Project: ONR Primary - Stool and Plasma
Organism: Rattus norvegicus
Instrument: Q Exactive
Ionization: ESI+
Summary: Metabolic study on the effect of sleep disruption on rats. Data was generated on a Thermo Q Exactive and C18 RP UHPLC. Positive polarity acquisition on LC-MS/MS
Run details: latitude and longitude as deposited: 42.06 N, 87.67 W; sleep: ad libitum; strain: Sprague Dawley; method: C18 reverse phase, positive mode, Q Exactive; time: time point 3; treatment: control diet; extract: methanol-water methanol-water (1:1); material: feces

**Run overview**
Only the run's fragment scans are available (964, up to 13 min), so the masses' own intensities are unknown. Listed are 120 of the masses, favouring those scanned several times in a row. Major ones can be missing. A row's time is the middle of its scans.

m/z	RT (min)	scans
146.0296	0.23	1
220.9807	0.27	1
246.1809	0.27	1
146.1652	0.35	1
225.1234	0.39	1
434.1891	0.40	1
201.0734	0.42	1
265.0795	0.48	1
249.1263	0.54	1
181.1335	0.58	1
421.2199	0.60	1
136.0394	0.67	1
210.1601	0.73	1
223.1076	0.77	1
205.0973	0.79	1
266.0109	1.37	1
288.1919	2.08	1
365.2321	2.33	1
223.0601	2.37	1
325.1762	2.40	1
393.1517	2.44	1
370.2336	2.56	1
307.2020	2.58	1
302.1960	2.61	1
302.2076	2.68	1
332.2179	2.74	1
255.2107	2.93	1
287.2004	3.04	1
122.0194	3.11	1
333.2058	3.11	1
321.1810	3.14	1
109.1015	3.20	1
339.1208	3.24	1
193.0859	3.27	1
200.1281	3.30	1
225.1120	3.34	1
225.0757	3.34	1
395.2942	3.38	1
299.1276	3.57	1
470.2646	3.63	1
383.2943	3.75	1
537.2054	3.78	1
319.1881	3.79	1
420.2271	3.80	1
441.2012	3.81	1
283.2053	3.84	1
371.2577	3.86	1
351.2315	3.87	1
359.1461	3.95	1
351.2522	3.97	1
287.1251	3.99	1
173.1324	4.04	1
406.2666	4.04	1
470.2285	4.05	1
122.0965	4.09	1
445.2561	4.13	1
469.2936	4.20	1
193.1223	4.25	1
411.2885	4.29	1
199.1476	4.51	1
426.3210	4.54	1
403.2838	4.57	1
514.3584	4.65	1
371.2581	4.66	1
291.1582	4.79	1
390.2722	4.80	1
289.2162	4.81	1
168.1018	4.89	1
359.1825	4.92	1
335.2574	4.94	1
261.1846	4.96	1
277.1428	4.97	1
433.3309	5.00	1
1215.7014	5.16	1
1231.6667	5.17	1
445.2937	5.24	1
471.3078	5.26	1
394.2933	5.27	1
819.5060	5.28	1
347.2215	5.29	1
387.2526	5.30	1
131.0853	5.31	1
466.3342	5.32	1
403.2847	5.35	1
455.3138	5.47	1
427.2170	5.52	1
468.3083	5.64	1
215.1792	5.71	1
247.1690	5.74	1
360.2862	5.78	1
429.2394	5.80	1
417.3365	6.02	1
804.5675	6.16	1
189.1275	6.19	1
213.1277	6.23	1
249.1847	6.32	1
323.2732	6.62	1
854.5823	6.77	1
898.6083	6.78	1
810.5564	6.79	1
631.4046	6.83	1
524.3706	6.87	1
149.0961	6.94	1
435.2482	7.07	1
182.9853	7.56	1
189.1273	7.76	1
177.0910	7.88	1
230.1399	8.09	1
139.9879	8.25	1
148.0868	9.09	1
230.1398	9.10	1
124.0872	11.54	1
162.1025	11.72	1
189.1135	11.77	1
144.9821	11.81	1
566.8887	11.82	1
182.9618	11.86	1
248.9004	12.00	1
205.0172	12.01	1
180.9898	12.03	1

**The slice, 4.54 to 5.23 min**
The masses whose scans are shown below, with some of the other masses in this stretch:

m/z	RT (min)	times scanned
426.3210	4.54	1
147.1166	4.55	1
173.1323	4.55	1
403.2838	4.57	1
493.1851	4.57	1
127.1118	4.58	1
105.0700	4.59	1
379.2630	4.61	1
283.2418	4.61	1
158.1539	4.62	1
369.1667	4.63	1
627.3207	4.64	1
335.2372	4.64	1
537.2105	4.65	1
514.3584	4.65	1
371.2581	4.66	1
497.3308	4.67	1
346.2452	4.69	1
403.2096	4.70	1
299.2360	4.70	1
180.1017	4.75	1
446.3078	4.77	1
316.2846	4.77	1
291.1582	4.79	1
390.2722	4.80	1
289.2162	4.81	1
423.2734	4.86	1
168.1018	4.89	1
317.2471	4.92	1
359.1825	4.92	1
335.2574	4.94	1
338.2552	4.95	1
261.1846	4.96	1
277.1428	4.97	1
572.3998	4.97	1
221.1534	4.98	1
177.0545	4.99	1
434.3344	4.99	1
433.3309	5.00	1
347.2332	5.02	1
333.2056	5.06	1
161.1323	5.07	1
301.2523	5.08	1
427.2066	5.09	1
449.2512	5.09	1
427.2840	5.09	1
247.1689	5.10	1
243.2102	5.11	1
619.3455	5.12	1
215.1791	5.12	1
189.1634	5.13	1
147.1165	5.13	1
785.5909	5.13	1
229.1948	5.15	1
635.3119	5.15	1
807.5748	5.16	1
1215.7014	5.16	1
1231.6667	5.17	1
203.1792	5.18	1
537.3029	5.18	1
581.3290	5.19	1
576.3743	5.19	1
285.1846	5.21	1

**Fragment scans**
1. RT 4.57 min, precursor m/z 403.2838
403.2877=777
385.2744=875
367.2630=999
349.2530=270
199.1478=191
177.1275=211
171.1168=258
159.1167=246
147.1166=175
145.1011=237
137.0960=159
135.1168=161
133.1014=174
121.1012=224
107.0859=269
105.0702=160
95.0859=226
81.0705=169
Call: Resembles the [M+H-H2O]+ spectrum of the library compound (CC(CCC(=O)O)C1CCC2C3CC(=O)C4CC(O)CCC4(C)C3CCC12C, m/z 373.2737); the precursor differs by +CH2O. Ion formula C25H39O4+. Treat the relationship as a lead only.
Peak assignments:
  95.0859 C7H11+
  105.0702 C8H9+
  107.0859 C8H11+
  121.1012 C9H13+
  133.1014 C10H13+
  135.1168 C10H15+
  137.0960 C9H13O+
  145.1011 C11H13+
  147.1166 C11H15+
  159.1167 C12H15+
  171.1168 C13H15+
  177.1275 C12H17O+
  199.1478 C15H19+
  349.2530 C25H33O+ (3 H2O lost)
  367.2630 C25H35O2+ (2 H2O lost)
  385.2744 C25H37O3+ (H2O lost)
  403.2877 C25H39O4+ precursor

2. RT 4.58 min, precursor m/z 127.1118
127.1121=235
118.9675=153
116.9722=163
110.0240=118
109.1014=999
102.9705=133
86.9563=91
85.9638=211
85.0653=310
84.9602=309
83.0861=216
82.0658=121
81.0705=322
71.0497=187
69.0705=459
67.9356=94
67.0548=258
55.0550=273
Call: Composition C8H15O+; not identified further.
Peak assignments:
  55.0550 C4H7+ (C4H8O lost)
  67.0548 C5H7+ (C3H8O lost)
  69.0705 C5H9+ (C3H6O lost)
  71.0497 C4H7O+ (C4H8 lost)
  81.0705 C6H9+ (C2H6O lost)
  83.0861 C6H11+ (C2H4O lost)
  85.0653 C5H9O+ (C3H6 lost)
  109.1014 C8H13+ (H2O lost)
  127.1121 C8H15O+ precursor

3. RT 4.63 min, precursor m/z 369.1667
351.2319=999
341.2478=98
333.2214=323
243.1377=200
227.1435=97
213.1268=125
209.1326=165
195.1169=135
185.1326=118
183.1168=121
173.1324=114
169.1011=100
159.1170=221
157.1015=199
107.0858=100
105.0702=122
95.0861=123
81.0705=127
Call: Ion C20H26NaO5+, likely [M+Na]+ of C20H26O5; structure open. A better scan would help confirm this.
Peak assignments:
  81.0705 C6H9+
  95.0861 C7H11+
  105.0702 C8H9+
  107.0858 C8H11+
  157.1015 C12H13+
  159.1170 C12H15+
  169.1011 C13H13+
  173.1324 C13H17+
  183.1168 C14H15+
  185.1326 C14H17+
  195.1169 C15H15+
  209.1326 C16H17+
  213.1268 C15H17O+
  227.1435 C16H19O+
  243.1377 C16H19O2+

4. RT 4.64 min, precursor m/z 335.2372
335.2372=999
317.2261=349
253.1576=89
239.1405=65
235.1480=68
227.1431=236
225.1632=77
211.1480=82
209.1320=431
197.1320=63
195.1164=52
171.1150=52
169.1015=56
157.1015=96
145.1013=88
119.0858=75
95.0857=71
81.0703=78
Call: Best ion formula, uncertain: C24H31O+. Possibly formed in the source.
Peak assignments:
  81.0703 C6H9+
  95.0857 C7H11+
  119.0858 C9H11+
  145.1013 C11H13+
  157.1015 C12H13+
  169.1015 C13H13+
  195.1164 C15H15+
  197.1320 C15H17+
  209.1320 C16H17+
  211.1480 C16H19+
  225.1632 C17H21+
  227.1431 C16H19O+
  235.1480 C18H19+
  317.2261 C24H29+ (H2O lost)
  335.2372 C24H31O+ precursor

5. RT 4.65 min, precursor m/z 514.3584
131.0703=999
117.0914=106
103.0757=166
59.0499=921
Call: Ion C24H52NO10+, likely [M+NH4]+ of C24H48O10; structure open.
Peak assignments:
  59.0499 C3H7O+
  103.0757 C5H11O2+
  117.0914 C6H13O2+
  131.0703 C6H11O3+
Candidates for C24H48O10 [M+NH4]+, with the chance of each:
  0.16 CC(O)COC(C)COC(C)COC(C)COC(C)COC(C)COC(C)COC(C)C(=O)O (in silico)
  0.08 CC(O)COC(C)COC(C)COC(C)C(=O)OC(C)COC(C)COC(C)COC(C)CO
  0.04 CC(O)COC(C)COC(C)COC(C)COC(C)COC(C)COC(C)COCCC(=O)O
  0.72 something else

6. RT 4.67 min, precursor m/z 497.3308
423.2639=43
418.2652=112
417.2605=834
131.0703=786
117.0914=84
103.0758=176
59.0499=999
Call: Comes out with scan 5, and the two masses fit one molecule, C24H48O10, as [M+NH4]+ there and [M+H]+ here. That would make the ion C24H49O10+.
Peak assignments:
  59.0499 C3H7O+
  103.0758 C5H11O2+
  117.0914 C6H13O2+
  131.0703 C6H11O3+
Candidates for C24H48O10 [M+H]+, with the chance of each:
  0.18 CC(O)COC(C)COC(C)COC(C)COC(C)COC(C)COC(C)COC(C)C(=O)O (in silico)
  0.05 CC(O)COC(C)COC(C)COC(C)C(=O)OC(C)COC(C)COC(C)COC(C)CO
  0.04 CC(O)COC(C)COC(C)COC(C)COC(C)COC(C)COC(C)COCCC(=O)O
  0.73 something else

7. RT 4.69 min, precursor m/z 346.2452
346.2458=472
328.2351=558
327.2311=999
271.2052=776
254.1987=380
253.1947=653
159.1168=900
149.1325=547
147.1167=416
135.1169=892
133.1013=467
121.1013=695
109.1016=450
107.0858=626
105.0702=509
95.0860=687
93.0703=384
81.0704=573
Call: Precursor loses H2O to 328.2351. Low-mass fragments fit 149.1325 C11H17+, 147.1167 C11H15+, 135.1169 C10H15+, 133.1013 C10H13+, 121.1013 C9H13+, 109.1016 C8H13+, 107.0858 C8H11+, 105.0702 C8H9+, 95.0860 C7H11+, 93.0703 C7H9+, 81.0704 C6H9+.

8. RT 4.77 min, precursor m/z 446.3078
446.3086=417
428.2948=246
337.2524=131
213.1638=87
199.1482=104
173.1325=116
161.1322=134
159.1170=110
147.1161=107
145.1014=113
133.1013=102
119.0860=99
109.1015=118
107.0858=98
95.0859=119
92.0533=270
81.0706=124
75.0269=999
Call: Best ion formula, uncertain: C27H44NO2S+.
Peak assignments:
  75.0269 C3H7S+
  81.0706 C6H9+
  92.0533 C3H10NS+
  95.0859 C7H11+
  107.0858 C8H11+
  109.1015 C8H13+
  119.0860 C9H11+
  133.1013 C10H13+
  145.1014 C11H13+
  147.1161 C11H15+
  159.1170 C12H15+
  161.1322 C12H17+
  173.1325 C13H17+
  199.1482 C15H19+
  213.1638 C16H21+
  337.2524 C24H33O+
  446.3086 C27H44NO2S+ precursor
Candidates, with the chance of each:
  0.17 CSCCNC(=O)CCC(C)C1CCC2C3C(O)C(O)C4CC(O)CCC4(C)C3CCC12C as [M+H-2H2O]+
  0.06 CSCCNC(=O)CCC(C)C1CCC2C3C(O)CC4CC(=O)CCC4(C)C3CCC12C as [M+H-H2O]+ (in silico)
  0.77 something else

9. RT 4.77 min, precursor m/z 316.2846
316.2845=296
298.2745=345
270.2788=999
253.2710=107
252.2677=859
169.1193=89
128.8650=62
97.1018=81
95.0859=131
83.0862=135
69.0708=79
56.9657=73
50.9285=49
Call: Ion C18H38NO3+, likely [M+H]+ of C18H37NO3; structure open.
Peak assignments:
  69.0708 C5H9+
  83.0862 C6H11+
  95.0859 C7H11+
  97.1018 C7H13+
  270.2788 C17H36NO+ (CH2O2 lost)
  298.2745 C18H36NO2+ (H2O lost)
  316.2845 C18H38NO3+ precursor

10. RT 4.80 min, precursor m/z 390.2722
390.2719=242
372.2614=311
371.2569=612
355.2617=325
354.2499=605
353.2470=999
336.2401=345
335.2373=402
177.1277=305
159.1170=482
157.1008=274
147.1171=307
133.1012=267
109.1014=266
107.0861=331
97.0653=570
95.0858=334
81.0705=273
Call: Ion C24H37O4+, likely [M+H]+ of C24H36O4; structure open. The selected precursor is its M+1 isotope peak.

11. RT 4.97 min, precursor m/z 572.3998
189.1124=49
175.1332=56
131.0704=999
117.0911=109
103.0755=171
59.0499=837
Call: Ion C27H58NO11+, likely [M+NH4]+ of C27H54O11; structure open.
Peak assignments:
  59.0499 C3H7O+
  103.0755 C5H11O2+
  117.0911 C6H13O2+
  131.0704 C6H11O3+
  175.1332 C9H19O3+
  189.1124 C9H17O4+
Candidates for C27H54O11 [M+NH4]+, with the chance of each:
  0.10 CC(O)COC(C)COC(C)COC(C)COC(C)COC(C)COC(C)COC(C)COC(C)C(=O)O (in silico)
  0.08 CC(O)COC(C)COC(C)COC(C)C(=O)OC(C)COC(C)COC(C)COC(C)COC(C)CO
  0.07 CC(O)COC(C)COC(C)COC(C)COC(C)COC(C)COC(C)COC(C)COCCC(=O)O
  0.75 something else

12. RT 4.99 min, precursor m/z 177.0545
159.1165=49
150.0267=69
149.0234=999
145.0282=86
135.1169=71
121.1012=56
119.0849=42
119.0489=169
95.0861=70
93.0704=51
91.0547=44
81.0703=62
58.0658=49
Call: Composition C10H9O3+; not identified further.
Peak assignments:
  91.0547 C7H7+ (C3H2O3 lost)
  93.0704 C7H9+ (C3O3 lost)
  119.0489 C8H7O+ (C2H2O2 lost)
  145.0282 C9H5O2+ (CH4O lost)
  149.0234 C8H5O3+ (C2H4 lost)
Candidates for C10H10O4 [M+H-H2O]+, with the chance of each:
  0.19 Monoethyl phthalate, CCOC(=O)c1ccccc1C(=O)O
  0.81 something else

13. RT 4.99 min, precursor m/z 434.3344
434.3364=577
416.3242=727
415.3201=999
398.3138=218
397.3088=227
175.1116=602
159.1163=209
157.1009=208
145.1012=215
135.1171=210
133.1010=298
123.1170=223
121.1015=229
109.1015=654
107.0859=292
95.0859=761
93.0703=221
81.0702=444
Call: Composition C27H45O4+; not identified further. The selected precursor is its M+1 isotope peak.

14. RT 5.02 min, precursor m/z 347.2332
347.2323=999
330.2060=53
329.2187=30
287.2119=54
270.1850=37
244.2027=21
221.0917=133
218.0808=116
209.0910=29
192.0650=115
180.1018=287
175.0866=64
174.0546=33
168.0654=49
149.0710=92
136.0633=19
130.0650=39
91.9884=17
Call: Ion C20H31N2O3+, likely [M+H]+ of C20H30N2O3; structure open.
Peak assignments:
  130.0650 C9H8N+
  149.0710 C8H9N2O+
  168.0654 C8H10NO3+
  174.0546 C10H8NO2+
  175.0866 C10H11N2O+
  180.1018 C10H14NO2+
  192.0650 C10H10NO3+
  218.0808 C12H12NO3+
  221.0917 C11H13N2O3+
  270.1850 C18H24NO+ (C2H7NO2 lost)
  287.2119 C18H27N2O+ (C2H4O2 lost)
  330.2060 C20H28NO3+ (NH3 lost)
  347.2323 C20H31N2O3+ precursor

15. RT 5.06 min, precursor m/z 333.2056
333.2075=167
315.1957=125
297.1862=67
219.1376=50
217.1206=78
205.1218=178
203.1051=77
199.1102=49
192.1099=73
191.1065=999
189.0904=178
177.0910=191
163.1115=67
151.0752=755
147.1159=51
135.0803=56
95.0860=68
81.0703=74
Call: Level 3: related to the [M+H-H2O]+ ion of a known compound, CC1CCC(C(C)CCC=C(CO)CO)c2cc(CO)cc(O)c21, with +O (+15.9949 Da). That gives C20H29O4+. The formula is firmer than the structure.
Peak assignments:
  81.0703 C6H9+
  95.0860 C7H11+
  135.0803 C9H11O+
  151.0752 C9H11O2+
  177.0910 C11H13O2+
  189.0904 C12H13O2+
  191.1065 C12H15O2+
  205.1218 C13H17O2+
  219.1376 C14H19O2+
  297.1862 C20H25O2+ (2 H2O lost)
  315.1957 C20H27O3+ (H2O lost)
  333.2075 C20H29O4+ precursor

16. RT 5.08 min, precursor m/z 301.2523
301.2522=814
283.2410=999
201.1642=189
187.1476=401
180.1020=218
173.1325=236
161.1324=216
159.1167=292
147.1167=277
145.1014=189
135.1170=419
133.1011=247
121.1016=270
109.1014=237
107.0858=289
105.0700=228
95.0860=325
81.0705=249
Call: Composition C21H33O+; not identified further. Likely class: Steroids and steroid derivatives.
Peak assignments:
  81.0705 C6H9+
  95.0860 C7H11+
  105.0700 C8H9+
  107.0858 C8H11+
  109.1014 C8H13+
  121.1016 C9H13+
  133.1011 C10H13+
  135.1170 C10H15+
  145.1014 C11H13+
  147.1167 C11H15+
  159.1167 C12H15+
  161.1324 C12H17+
  173.1325 C13H17+
  187.1476 C14H19+
  201.1642 C15H21+
  301.2522 C21H33O+ precursor

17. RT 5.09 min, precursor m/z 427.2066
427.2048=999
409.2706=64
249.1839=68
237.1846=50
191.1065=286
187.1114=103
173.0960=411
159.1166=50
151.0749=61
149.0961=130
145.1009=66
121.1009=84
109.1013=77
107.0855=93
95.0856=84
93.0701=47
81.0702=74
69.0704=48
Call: Low-mass fragments fit 159.1166 C12H15+, 149.0961 C10H13O+, 145.1009 C11H13+, 121.1009 C9H13+, 109.1013 C8H13+, 107.0855 C8H11+, 95.0856 C7H11+, 93.0701 C7H9+, 81.0702 C6H9+, 69.0704 C5H9+. Ranked ion formulas (unconfirmed): C20H31N2O8+, score 0.43.

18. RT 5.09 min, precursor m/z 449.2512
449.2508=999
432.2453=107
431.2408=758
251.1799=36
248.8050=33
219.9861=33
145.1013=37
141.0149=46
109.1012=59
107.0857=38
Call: Ion C23H38NaO7+, likely [M+Na]+ of C23H38O7; structure open.
Peak assignments:
  107.0857 C8H11+
  109.1012 C8H13+
  145.1013 C11H13+
  431.2408 C23H36NaO6+ (H2O lost)
  449.2508 C23H38NaO7+ precursor
Candidates for C23H38O7 [M+Na]+, with the chance of each:
  0.10 CCCCCC(O)C=CC1C2CC(OO2)C1CC=CCCCC(=O)OCC(O)CO
  0.07 2-glyceryl-prostaglandin H2, CCCCCC(O)C=CC1C2CC(OO2)C1CC=CCCCC(=O)OC(CO)CO
  0.05 Prostaglandin E2-1-glyceryl ester, CCCCCC(O)C=CC1C(O)CC(=O)C1CC=CCCCC(=O)OCC(O)CO
  0.78 something else

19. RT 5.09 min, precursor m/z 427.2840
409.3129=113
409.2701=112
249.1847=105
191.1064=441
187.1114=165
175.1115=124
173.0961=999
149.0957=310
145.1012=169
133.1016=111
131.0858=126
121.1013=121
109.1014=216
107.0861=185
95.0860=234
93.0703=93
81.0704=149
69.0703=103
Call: Composition C27H39O4+; not identified further.
Peak assignments:
  69.0703 C5H9+
  81.0704 C6H9+
  93.0703 C7H9+
  95.0860 C7H11+
  107.0861 C8H11+
  109.1014 C8H13+
  121.1013 C9H13+
  131.0858 C10H11+
  133.1016 C10H13+
  145.1012 C11H13+
  149.0957 C10H13O+
  173.0961 C12H13O+
  175.1115 C12H15O+
  187.1114 C13H15O+
  191.1064 C12H15O2+
  249.1847 C16H25O2+

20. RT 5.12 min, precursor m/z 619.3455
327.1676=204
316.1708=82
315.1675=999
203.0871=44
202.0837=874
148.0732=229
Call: [M+Na]+ of C33H48N4O6, probably Stercobilinogen, CCC1C(=O)NC(Cc2[nH]c(Cc3[nH]c(CC4NC(=O)C(C)C4CC)c(C)c3CCC(=O)O)c(CCC(=O)O)c2C)C1C.
Peak assignments:
  148.0732 C7H11NNaO+
  202.0837 C10H13NNaO2+
Candidates for C33H48N4O6 [M+Na]+, with the chance of each:
  0.77 Stercobilinogen, CCC1C(=O)NC(Cc2[nH]c(Cc3[nH]c(CC4NC(=O)C(C)C4CC)c(C)c3CCC(=O)O)c(CCC(=O)O)c2C)C1C
  0.23 something else

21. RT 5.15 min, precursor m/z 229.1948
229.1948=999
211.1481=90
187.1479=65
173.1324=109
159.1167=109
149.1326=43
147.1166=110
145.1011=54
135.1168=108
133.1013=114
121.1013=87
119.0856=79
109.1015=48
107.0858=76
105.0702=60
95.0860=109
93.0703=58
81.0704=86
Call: Composition C17H25+; not identified further.
Peak assignments:
  81.0704 C6H9+
  93.0703 C7H9+
  95.0860 C7H11+
  105.0702 C8H9+
  107.0858 C8H11+
  109.1015 C8H13+
  119.0856 C9H11+
  121.1013 C9H13+
  133.1013 C10H13+ (C7H12 lost)
  135.1168 C10H15+ (C7H10 lost)
  145.1011 C11H13+ (C6H12 lost)
  147.1166 C11H15+ (C6H10 lost)
  149.1326 C11H17+ (C6H8 lost)
  159.1167 C12H15+ (C5H10 lost)
  173.1324 C13H17+ (C4H8 lost)
  187.1479 C14H19+ (C3H6 lost)
  229.1948 C17H25+ precursor

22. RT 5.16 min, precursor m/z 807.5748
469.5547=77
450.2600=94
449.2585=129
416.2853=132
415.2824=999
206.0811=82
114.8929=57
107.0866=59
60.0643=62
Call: Composition C48H80NaO8+; not identified further. A better scan would help confirm this.
Peak assignments:
  107.0866 C8H11+
  415.2824 C24H40NaO4+

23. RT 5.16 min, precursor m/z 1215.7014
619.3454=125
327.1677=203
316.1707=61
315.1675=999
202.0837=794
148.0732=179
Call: Elutes with scan 20, and the two masses fit one molecule, C33H48N4O6, as [M+Na]+ there and [2M+Na]+ here. The ion is then C66H96N8NaO12+.
Peak assignments:
  148.0732 C7H11NNaO+

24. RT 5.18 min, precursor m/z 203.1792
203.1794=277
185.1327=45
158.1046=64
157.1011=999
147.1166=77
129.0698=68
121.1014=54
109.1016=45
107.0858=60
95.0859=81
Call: Composition C15H23+; not identified further. A better scan would help confirm this. Some main peaks are unassigned, so the spectrum may be mixed.

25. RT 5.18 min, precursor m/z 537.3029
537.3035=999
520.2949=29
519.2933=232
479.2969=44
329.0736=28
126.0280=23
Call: Composition C27H46NaO9+; not identified further.
Peak assignments:
  479.2969 C25H44NaO7+ (C2H2O2 lost)
  519.2933 C27H44NaO8+ (H2O lost)
  537.3035 C27H46NaO9+ precursor

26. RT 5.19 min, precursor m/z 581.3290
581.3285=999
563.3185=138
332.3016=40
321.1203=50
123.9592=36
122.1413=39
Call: Composition C29H50NaO10+; not identified further. Another ion of the same compound would help confirm this.

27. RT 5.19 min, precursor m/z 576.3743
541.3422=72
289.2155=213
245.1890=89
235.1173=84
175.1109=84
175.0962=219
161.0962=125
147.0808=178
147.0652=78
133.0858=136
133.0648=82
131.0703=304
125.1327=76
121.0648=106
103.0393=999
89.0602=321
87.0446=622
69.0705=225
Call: Ion C29H54NO10+, likely [M+NH4]+ of C29H50O10; structure open.
Peak assignments:
  69.0705 C5H9+
  87.0446 C4H7O2+
  89.0602 C4H9O2+
  103.0393 C4H7O3+
  121.0648 C8H9O+
  125.1327 C9H17+
  131.0703 C6H11O3+
  133.0648 C9H9O+
  133.0858 C6H13O3+
  147.0652 C6H11O4+
  147.0808 C10H11O+
  161.0962 C11H13O+
  175.0962 C8H15O4+
  235.1173 C10H19O6+
  289.2155 C19H29O2+

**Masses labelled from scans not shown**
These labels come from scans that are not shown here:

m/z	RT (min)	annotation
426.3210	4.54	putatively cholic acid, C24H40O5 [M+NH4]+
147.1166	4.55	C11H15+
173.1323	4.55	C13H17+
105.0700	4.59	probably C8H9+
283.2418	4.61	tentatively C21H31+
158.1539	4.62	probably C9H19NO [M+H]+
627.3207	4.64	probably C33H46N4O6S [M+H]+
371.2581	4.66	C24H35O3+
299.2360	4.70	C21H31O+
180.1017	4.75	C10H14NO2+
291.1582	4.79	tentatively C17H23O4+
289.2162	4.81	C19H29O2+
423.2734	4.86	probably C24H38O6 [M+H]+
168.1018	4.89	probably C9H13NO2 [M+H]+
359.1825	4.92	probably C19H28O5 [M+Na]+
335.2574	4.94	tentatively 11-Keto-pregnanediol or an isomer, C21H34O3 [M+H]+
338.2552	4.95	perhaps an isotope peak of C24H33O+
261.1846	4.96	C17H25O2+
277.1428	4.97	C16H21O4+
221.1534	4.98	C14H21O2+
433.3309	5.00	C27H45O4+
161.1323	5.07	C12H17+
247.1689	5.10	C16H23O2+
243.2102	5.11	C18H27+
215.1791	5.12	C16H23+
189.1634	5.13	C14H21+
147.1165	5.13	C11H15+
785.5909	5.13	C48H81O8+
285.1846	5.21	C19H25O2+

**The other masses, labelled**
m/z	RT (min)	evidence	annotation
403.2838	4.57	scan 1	C25H39O4+
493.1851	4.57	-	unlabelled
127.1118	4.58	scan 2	C8H15O+
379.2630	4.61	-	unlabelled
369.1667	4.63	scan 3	probably C20H26O5 [M+Na]+
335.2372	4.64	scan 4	tentatively C24H31O+
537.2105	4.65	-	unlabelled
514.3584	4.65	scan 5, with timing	probably [M+NH4]+ of the molecule that gives 497.3308 (C24H48O10)
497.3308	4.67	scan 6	probably C24H48O10 [M+H]+
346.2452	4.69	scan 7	unlabelled
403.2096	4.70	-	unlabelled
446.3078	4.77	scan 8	tentatively C27H44NO2S+
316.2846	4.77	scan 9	probably C18H37NO3 [M+H]+
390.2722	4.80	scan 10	perhaps an isotope peak of C24H37O4+
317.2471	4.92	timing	probably [M+H-H2O]+ of the molecule that gives 335.2574 (tentatively 11-Keto-pregnanediol or an isomer)
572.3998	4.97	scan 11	probably C27H54O11 [M+NH4]+
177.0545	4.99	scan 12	C10H9O3+
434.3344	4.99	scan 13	perhaps an isotope peak of C27H45O4+
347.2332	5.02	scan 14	probably C20H30N2O3 [M+H]+
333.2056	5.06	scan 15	C20H29O4+
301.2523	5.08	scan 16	C21H33O+
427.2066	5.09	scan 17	unlabelled
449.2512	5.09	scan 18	probably C23H38O7 [M+Na]+
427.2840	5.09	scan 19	C27H39O4+
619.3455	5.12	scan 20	likely Stercobilinogen, C33H48N4O6 [M+Na]+
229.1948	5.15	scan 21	C17H25+
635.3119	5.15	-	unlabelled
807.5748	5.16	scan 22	probably C48H80NaO8+
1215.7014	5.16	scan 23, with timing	probably [2M+Na]+ of the molecule that gives 619.3455 (likely Stercobilinogen)
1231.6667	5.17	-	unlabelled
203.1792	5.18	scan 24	probably C15H23+ (the spectrum may be mixed)
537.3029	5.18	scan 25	C27H46NaO9+
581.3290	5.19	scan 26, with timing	probably [M+Na]+ of the molecule that gives 576.3743 (C29H50O10)
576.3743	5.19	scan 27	probably C29H50O10 [M+NH4]+

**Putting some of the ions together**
- At 4.67 min, 2 masses probably come from one molecule, C24H48O10: 497.3308 [M+H]+ and 514.3584 [M+NH4]+.
- At 4.94 min, 2 masses probably come from one molecule, tentatively 11-Keto-pregnanediol or an isomer (C21H34O3): 335.2574 [M+H]+ and 317.2471 [M+H-H2O]+.
- At 5.12 min, 2 masses probably come from one molecule, likely Stercobilinogen (C33H48N4O6): 619.3455 [M+Na]+ and 1215.7014 [2M+Na]+.
- At 5.19 min, 2 masses probably come from one molecule, C29H50O10: 576.3743 [M+NH4]+ and 581.3290 [M+Na]+.